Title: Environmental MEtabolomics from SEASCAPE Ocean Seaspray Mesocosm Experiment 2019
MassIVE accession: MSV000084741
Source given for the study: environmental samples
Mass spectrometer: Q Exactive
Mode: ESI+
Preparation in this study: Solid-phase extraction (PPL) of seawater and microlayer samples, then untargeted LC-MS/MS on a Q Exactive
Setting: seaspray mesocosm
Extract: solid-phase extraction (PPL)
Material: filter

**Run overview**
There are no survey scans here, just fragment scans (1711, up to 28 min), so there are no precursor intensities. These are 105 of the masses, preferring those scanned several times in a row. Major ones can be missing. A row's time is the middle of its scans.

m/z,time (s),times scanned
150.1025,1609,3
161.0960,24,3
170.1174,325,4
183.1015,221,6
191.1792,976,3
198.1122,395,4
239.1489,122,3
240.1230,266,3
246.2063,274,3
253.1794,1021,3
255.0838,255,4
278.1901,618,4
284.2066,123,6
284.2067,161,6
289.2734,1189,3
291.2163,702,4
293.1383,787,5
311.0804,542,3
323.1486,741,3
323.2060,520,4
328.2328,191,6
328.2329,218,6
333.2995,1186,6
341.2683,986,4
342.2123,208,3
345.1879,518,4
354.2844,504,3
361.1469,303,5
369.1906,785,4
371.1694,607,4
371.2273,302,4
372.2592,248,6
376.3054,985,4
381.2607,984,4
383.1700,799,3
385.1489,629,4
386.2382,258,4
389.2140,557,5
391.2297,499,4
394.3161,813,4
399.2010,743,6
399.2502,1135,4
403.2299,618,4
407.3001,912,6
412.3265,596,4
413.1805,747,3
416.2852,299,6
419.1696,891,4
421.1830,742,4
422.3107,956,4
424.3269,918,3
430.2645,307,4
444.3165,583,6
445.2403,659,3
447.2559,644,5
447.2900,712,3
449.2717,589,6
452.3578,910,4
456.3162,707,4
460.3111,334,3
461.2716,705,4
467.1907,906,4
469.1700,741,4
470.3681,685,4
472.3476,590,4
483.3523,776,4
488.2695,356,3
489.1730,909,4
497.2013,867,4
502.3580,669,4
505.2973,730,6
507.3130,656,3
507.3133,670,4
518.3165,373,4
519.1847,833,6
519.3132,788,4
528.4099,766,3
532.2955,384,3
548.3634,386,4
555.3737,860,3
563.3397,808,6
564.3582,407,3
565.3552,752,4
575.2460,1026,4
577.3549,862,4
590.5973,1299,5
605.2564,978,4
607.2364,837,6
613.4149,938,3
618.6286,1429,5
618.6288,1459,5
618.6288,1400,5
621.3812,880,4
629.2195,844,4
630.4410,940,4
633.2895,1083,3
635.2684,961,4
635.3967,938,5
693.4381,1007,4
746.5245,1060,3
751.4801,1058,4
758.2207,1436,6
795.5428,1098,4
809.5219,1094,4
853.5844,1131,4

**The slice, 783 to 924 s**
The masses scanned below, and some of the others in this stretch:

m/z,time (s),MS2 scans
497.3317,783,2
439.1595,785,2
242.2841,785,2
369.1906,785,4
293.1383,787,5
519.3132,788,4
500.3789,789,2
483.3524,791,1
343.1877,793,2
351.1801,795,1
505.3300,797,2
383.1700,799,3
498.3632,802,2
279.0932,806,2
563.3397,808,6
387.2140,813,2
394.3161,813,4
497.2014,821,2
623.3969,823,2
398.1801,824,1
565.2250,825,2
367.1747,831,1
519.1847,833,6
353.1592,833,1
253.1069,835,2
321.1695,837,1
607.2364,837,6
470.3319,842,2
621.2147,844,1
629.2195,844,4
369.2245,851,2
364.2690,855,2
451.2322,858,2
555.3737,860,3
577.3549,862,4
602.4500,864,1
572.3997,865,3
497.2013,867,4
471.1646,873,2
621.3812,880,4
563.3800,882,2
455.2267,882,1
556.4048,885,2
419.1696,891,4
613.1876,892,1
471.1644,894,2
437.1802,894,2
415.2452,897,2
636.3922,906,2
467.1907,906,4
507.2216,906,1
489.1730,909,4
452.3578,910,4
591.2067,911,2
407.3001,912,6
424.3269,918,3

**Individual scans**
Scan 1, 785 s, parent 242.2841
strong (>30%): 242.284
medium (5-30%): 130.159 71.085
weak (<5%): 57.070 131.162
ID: Composition C16H36N+; not identified further. Class: Organonitrogen compounds.
Fragment ions: 57.070: C4H9+; 71.085: C5H11+; 130.159: C8H20N+; 242.284: C16H36N+ (precursor)

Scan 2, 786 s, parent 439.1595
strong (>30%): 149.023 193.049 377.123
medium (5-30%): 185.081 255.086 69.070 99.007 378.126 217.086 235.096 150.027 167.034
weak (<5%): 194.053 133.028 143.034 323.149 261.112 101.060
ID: Ion C21H27O10+, likely [M+H]+ of C21H26O10; structure open.
Fragment ions: 69.070: C5H9+; 99.007: C4H3O3+; 133.028: C8H5O2+; 149.023: C8H5O3+; 167.034: C8H7O4+; 185.081: C9H13O4+; 193.049: C10H9O4+; 217.086: C13H13O3+; 235.096: C13H15O4+; 255.086: C12H15O6+; 377.123: C19H21O8+

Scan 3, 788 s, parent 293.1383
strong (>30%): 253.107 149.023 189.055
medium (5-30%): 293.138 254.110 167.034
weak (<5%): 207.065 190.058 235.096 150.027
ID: Best ion formula, uncertain: C16H21O5+.
Fragment ions: 149.023: C8H5O3+; 167.034: C8H7O4+; 189.055: C11H9O3+; 253.107: C13H17O5+; 293.138: C16H21O5+ (precursor)

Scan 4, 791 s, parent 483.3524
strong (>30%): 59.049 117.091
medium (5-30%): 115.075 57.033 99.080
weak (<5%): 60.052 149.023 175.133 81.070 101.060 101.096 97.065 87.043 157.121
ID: Level 2: PPG (8) | C24H50O9 | [M+H]+ | CC(O)COC(C)COC(C)COC(C)COC(C)COC(C)COC(C)COC(C)CO. Belongs to Organic oxygen compounds > Organooxygen compounds.
Fragment ions: 57.033: C3H5O+; 59.049: C3H7O+; 99.080: C6H11O+; 101.096: C6H13O+; 115.075: C6H11O2+; 117.091: C6H13O2+; 175.133: C9H19O3+

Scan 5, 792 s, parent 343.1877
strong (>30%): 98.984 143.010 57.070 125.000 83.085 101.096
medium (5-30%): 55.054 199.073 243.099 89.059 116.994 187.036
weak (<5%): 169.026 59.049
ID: Ion C14H32O7P+, likely [M+H]+ of C14H31O7P; structure open. Class: Organic phosphoric acids and derivatives.
Fragment ions: 55.054: C4H7+; 57.070: C4H9+; 83.085: C6H11+; 89.059: C4H9O2+; 98.984: H4O4P+; 101.096: C6H13O+; 125.000: C2H6O4P+; 143.010: C2H8O5P+; 169.026: C4H10O5P+; 187.036: C4H12O6P+; 199.073: C6H16O5P+; 243.099: C8H20O6P+

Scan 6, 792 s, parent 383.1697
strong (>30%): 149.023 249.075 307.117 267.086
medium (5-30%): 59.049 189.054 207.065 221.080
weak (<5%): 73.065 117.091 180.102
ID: Ion C19H27O8+, likely [M+H]+ of C19H26O8; structure open.
Fragment ions: 59.049: C3H7O+; 149.023: C8H5O3+; 189.054: C11H9O3+; 207.065: C11H11O4+; 221.080: C12H13O4+; 249.075: C13H13O5+; 267.086: C13H15O6+; 307.117: C16H19O6+

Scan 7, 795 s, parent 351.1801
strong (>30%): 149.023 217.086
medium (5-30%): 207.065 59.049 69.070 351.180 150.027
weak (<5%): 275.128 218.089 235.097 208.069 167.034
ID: Best ion formula, uncertain: C19H27O6+. Class: Benzene and substituted derivatives.
Fragment ions: 59.049: C3H7O+; 69.070: C5H9+; 149.023: C8H5O3+; 207.065: C11H11O4+; 217.086: C13H13O3+; 275.128: C16H19O4+; 351.180: C19H27O6+ (precursor)

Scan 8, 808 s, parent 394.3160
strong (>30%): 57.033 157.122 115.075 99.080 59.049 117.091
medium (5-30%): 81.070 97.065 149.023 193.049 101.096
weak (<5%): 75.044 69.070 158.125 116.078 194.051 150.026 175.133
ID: Ion C20H44NO6+, likely [M+NH4]+ of C20H40O6; structure open. Class: Organooxygen compounds.
Fragment ions: 57.033: C3H5O+; 59.049: C3H7O+; 69.070: C5H9+; 75.044: C3H7O2+; 81.070: C6H9+; 97.065: C6H9O+; 99.080: C6H11O+; 101.096: C6H13O+; 115.075: C6H11O2+; 117.091: C6H13O2+; 157.122: C9H17O2+
Candidates for C20H40O6 [M+NH4]+, with the chance of each: C=CCOCC(C)OCC(C)OCC(C)OCC(C)OCC(C)OCC (in silico): 8%; C=CCOC(C)COC(C)COC(C)COC(C)COC(C)COCC (in silico): 4%; other: 88%

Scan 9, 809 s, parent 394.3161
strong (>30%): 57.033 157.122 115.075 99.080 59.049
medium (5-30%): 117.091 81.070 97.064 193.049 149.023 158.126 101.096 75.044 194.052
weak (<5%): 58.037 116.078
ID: Ion C20H44NO6+, likely [M+NH4]+ of C20H40O6; structure open. Class: Organooxygen compounds.
Fragment ions: 57.033: C3H5O+; 59.049: C3H7O+; 75.044: C3H7O2+; 81.070: C6H9+; 97.064: C6H9O+; 99.080: C6H11O+; 101.096: C6H13O+; 115.075: C6H11O2+; 117.091: C6H13O2+; 157.122: C9H17O2+
Candidates for C20H40O6 [M+NH4]+, with the chance of each: C=CCOCC(C)OCC(C)OCC(C)OCC(C)OCC(C)OCC (in silico): 8%; C=CCOC(C)COC(C)COC(C)COC(C)COC(C)COCC (in silico): 4%; other: 88%

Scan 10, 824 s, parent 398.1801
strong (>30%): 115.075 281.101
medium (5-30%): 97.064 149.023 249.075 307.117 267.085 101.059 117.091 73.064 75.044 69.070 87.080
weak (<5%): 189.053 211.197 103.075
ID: Ion C19H28NO8+, likely [M+NH4]+ of C19H24O8; structure open.
Fragment ions: 69.070: C5H9+; 73.064: C4H9O+; 75.044: C3H7O2+; 87.080: C5H11O+; 97.064: C6H9O+; 101.059: C5H9O2+; 115.075: C6H11O2+; 117.091: C6H13O2+; 149.023: C8H5O3+; 249.075: C13H13O5+; 267.085: C13H15O6+; 281.101: C14H17O6+; 307.117: C16H19O6+

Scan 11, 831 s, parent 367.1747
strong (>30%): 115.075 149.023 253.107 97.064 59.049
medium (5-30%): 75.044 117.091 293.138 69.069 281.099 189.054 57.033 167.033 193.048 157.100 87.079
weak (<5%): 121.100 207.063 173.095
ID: Best ion formula, uncertain: C19H27O7+.
Fragment ions: 57.033: C3H5O+; 59.049: C3H7O+; 69.069: C5H9+; 75.044: C3H7O2+; 87.079: C5H11O+; 97.064: C6H9O+; 115.075: C6H11O2+; 117.091: C6H13O2+; 121.100: C9H13+; 149.023: C8H5O3+; 157.100: C12H13+; 167.033: C8H7O4+; 173.095: C12H13O+; 189.054: C11H9O3+; 253.107: C13H17O5+; 293.138: C16H21O5+

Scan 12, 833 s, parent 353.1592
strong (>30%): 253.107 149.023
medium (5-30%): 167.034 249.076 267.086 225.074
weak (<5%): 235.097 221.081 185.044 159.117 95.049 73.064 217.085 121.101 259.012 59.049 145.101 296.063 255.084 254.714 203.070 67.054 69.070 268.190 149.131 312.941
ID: Ion C18H25O7+, likely [M+H]+ of C18H24O7; structure open.
Fragment ions: 149.023: C8H5O3+; 167.034: C8H7O4+; 235.097: C13H15O4+; 249.076: C13H13O5+; 253.107: C13H17O5+; 267.086: C13H15O6+

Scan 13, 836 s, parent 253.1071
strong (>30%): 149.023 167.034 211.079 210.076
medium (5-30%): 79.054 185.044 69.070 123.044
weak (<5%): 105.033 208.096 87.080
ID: Ion C13H17O5+, likely [M+H]+ of C13H16O5; structure open. Class: Benzene and substituted derivatives.
Fragment ions: 69.070: C5H9+; 79.054: C6H7+; 105.033: C7H5O+; 123.044: C7H7O2+; 149.023: C8H5O3+; 167.034: C8H7O4+; 185.044: C8H9O5+
Candidates for C13H16O5 [M+H]+, with the chance of each: 4-(5-hydroxypentoxycarbonyl)benzoic acid, O=C(O)c1ccc(C(=O)OCCCCCO)cc1: 19%; other: 81%

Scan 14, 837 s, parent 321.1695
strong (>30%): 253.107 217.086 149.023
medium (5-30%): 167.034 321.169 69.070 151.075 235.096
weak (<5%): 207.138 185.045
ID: Best ion formula, uncertain: C18H25O5+.
Fragment ions: 69.070: C5H9+; 149.023: C8H5O3+; 151.075: C9H11O2+; 167.034: C8H7O4+; 207.138: C13H19O2+; 217.086: C13H13O3+; 235.096: C13H15O4+; 253.107: C13H17O5+; 321.169: C18H25O5+ (precursor)

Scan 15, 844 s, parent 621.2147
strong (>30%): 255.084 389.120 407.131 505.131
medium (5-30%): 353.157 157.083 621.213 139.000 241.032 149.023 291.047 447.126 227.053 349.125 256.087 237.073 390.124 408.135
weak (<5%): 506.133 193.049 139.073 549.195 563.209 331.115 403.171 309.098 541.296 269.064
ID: Ion C28H38NaO14+, likely [M+Na]+ of C28H38O14; structure open. Class: Carboxylic acids and derivatives.
Fragment ions: 139.000: C4H4NaO4+; 139.073: C6H12NaO2+; 149.023: C8H5O3+; 157.083: C6H14NaO3+; 193.049: C10H9O4+; 227.053: C8H12NaO6+; 237.073: C10H14NaO5+; 241.032: C8H10NaO7+; 255.084: C10H16NaO6+; 291.047: C12H12NaO7+; 349.125: C16H22NaO7+; 353.157: C16H26NaO7+; 389.120: C18H22NaO8+; 407.131: C18H24NaO9+; 447.126: C20H24NaO10+; 505.131: C22H26NaO12+; 621.213: C28H38NaO14+ (precursor)

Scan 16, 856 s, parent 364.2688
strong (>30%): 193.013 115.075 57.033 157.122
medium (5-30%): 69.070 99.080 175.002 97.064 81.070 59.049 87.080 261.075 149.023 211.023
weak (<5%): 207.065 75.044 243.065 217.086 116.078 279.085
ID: Ion C18H38NO6+, likely [M+NH4]+ of C18H34O6; structure open.
Fragment ions: 57.033: C3H5O+; 59.049: C3H7O+; 69.070: C5H9+; 75.044: C3H7O2+; 81.070: C6H9+; 87.080: C5H11O+; 97.064: C6H9O+; 99.080: C6H11O+; 115.075: C6H11O2+; 157.122: C9H17O2+

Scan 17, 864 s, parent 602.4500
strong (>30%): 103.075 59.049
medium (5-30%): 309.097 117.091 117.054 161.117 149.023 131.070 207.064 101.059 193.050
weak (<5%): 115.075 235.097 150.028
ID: Low-mass fragments fit 161.117 C8H17O3+, 131.070 C6H11O3+, 117.091 C6H13O2+, 117.054 C5H9O3+, 103.075 C5H11O2+, 101.059 C5H9O2+, 59.049 C3H7O+.

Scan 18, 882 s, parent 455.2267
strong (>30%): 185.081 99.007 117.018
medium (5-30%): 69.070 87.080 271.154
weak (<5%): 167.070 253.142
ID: Best ion formula, uncertain: C23H35O9+.
Fragment ions: 69.070: C5H9+; 87.080: C5H11O+; 99.007: C4H3O3+; 117.018: C4H5O4+; 185.081: C9H13O4+; 271.154: C14H23O5+

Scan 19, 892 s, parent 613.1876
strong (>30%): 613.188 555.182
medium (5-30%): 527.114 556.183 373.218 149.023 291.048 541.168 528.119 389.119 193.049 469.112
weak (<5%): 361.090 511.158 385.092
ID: Ion C29H34NaO13+, likely [M+Na]+ of C29H34O13; structure open.
Fragment ions: 149.023: C8H5O3+; 193.049: C10H9O4+; 291.048: C12H12NaO7+; 361.090: C18H17O8+; 385.092: C20H17O8+; 389.119: C18H22NaO8+; 469.112: C24H21O10+; 511.158: C27H27O10+; 527.114: C24H24NaO12+; 555.182: C27H32NaO11+; 613.188: C29H34NaO13+ (precursor)

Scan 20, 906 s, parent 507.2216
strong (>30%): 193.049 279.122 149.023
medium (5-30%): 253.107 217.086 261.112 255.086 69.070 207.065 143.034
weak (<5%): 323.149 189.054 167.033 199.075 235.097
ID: Best ion formula, uncertain: C26H35O10+.
Fragment ions: 69.070: C5H9+; 143.034: C6H7O4+; 149.023: C8H5O3+; 189.054: C11H9O3+; 193.049: C10H9O4+; 207.065: C11H11O4+; 217.086: C13H13O3+; 253.107: C13H17O5+; 255.086: C12H15O6+; 261.112: C15H17O4+; 279.122: C15H19O5+; 323.149: C17H23O6+

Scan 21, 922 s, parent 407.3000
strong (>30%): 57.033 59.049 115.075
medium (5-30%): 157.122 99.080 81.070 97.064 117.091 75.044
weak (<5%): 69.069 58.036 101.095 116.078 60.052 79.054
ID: Composition C21H43O7+; not identified further. Class: Organooxygen compounds.
Fragment ions: 57.033: C3H5O+; 59.049: C3H7O+; 75.044: C3H7O2+; 81.070: C6H9+; 97.064: C6H9O+; 99.080: C6H11O+; 115.075: C6H11O2+; 117.091: C6H13O2+; 157.122: C9H17O2+

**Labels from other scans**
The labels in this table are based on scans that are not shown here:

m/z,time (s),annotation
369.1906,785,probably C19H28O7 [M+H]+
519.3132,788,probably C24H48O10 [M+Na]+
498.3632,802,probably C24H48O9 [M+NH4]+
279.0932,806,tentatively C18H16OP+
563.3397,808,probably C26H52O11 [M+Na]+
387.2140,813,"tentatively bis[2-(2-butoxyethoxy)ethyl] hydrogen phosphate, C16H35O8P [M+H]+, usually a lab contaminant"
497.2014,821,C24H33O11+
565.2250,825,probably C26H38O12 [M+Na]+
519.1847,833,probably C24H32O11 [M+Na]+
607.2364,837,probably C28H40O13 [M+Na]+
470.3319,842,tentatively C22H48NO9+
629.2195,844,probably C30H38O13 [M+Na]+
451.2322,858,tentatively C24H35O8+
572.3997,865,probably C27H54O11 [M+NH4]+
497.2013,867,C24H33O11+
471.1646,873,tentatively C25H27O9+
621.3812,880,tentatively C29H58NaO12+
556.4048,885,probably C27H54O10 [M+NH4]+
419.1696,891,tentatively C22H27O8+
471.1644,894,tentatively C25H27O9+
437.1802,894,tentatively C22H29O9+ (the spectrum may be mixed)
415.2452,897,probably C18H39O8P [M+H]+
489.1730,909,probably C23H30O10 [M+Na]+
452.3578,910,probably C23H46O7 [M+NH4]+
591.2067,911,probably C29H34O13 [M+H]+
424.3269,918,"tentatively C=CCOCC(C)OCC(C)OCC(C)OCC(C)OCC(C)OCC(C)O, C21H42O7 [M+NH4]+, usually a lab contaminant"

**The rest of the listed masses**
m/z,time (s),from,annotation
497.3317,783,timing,probably [M+H]+ of the molecule that gives 519.3132 (C24H48O10)
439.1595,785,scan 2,probably C21H26O10 [M+H]+
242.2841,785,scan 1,C16H36N+
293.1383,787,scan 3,tentatively C16H21O5+
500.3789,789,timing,"probably [M+NH4]+ of the molecule that gives 483.3524 (putatively PPG (8)), usually a lab contaminant"
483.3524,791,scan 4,"putatively PPG (8), C24H50O9 [M+H]+, usually a lab contaminant"
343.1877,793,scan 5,probably C14H31O7P [M+H]+
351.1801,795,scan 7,tentatively C19H27O6+
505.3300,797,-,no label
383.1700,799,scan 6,probably C19H26O8 [M+H]+
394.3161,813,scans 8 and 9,probably C20H40O6 [M+NH4]+
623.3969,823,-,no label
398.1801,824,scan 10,probably C19H24O8 [M+NH4]+
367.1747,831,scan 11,tentatively C19H27O7+
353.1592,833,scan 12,probably C18H24O7 [M+H]+
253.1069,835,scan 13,probably C13H16O5 [M+H]+
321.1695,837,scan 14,tentatively C18H25O5+
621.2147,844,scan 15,probably C28H38O14 [M+Na]+
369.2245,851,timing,probably [M+Na]+ of the molecule that gives 364.2690 (C18H34O6)
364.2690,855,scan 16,probably C18H34O6 [M+NH4]+
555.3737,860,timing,probably [M+H]+ of the molecule that gives 572.3997 (C27H54O11)
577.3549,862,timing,probably [M+Na]+ of the molecule that gives 572.3997 (C27H54O11)
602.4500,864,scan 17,no label
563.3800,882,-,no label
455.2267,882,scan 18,tentatively C23H35O9+
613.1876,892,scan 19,probably C29H34O13 [M+Na]+
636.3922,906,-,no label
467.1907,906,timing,probably [M+H]+ of the molecule that gives 489.1730 (C23H30O10)
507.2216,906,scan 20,tentatively C26H35O10+
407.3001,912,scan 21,C21H43O7+

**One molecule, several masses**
- At 788 s, 2 masses probably come from one molecule, C24H48O10: 519.3132 [M+Na]+ and 497.3317 [M+H]+.
- At 791 s, 2 masses probably come from one molecule, putatively PPG (8) (C24H50O9), usually a lab contaminant: 483.3524 [M+H]+ and 500.3789 [M+NH4]+.
- At 855 s, 2 masses probably come from one molecule, C18H34O6: 364.2690 [M+NH4]+ and 369.2245 [M+Na]+.
- At 865 s, 3 masses probably come from one molecule, C27H54O11: 572.3997 [M+NH4]+, 555.3737 [M+H]+ and 577.3549 [M+Na]+.
- At 909 s, 2 masses probably come from one molecule, C23H30O10: 489.1730 [M+Na]+ and 467.1907 [M+H]+.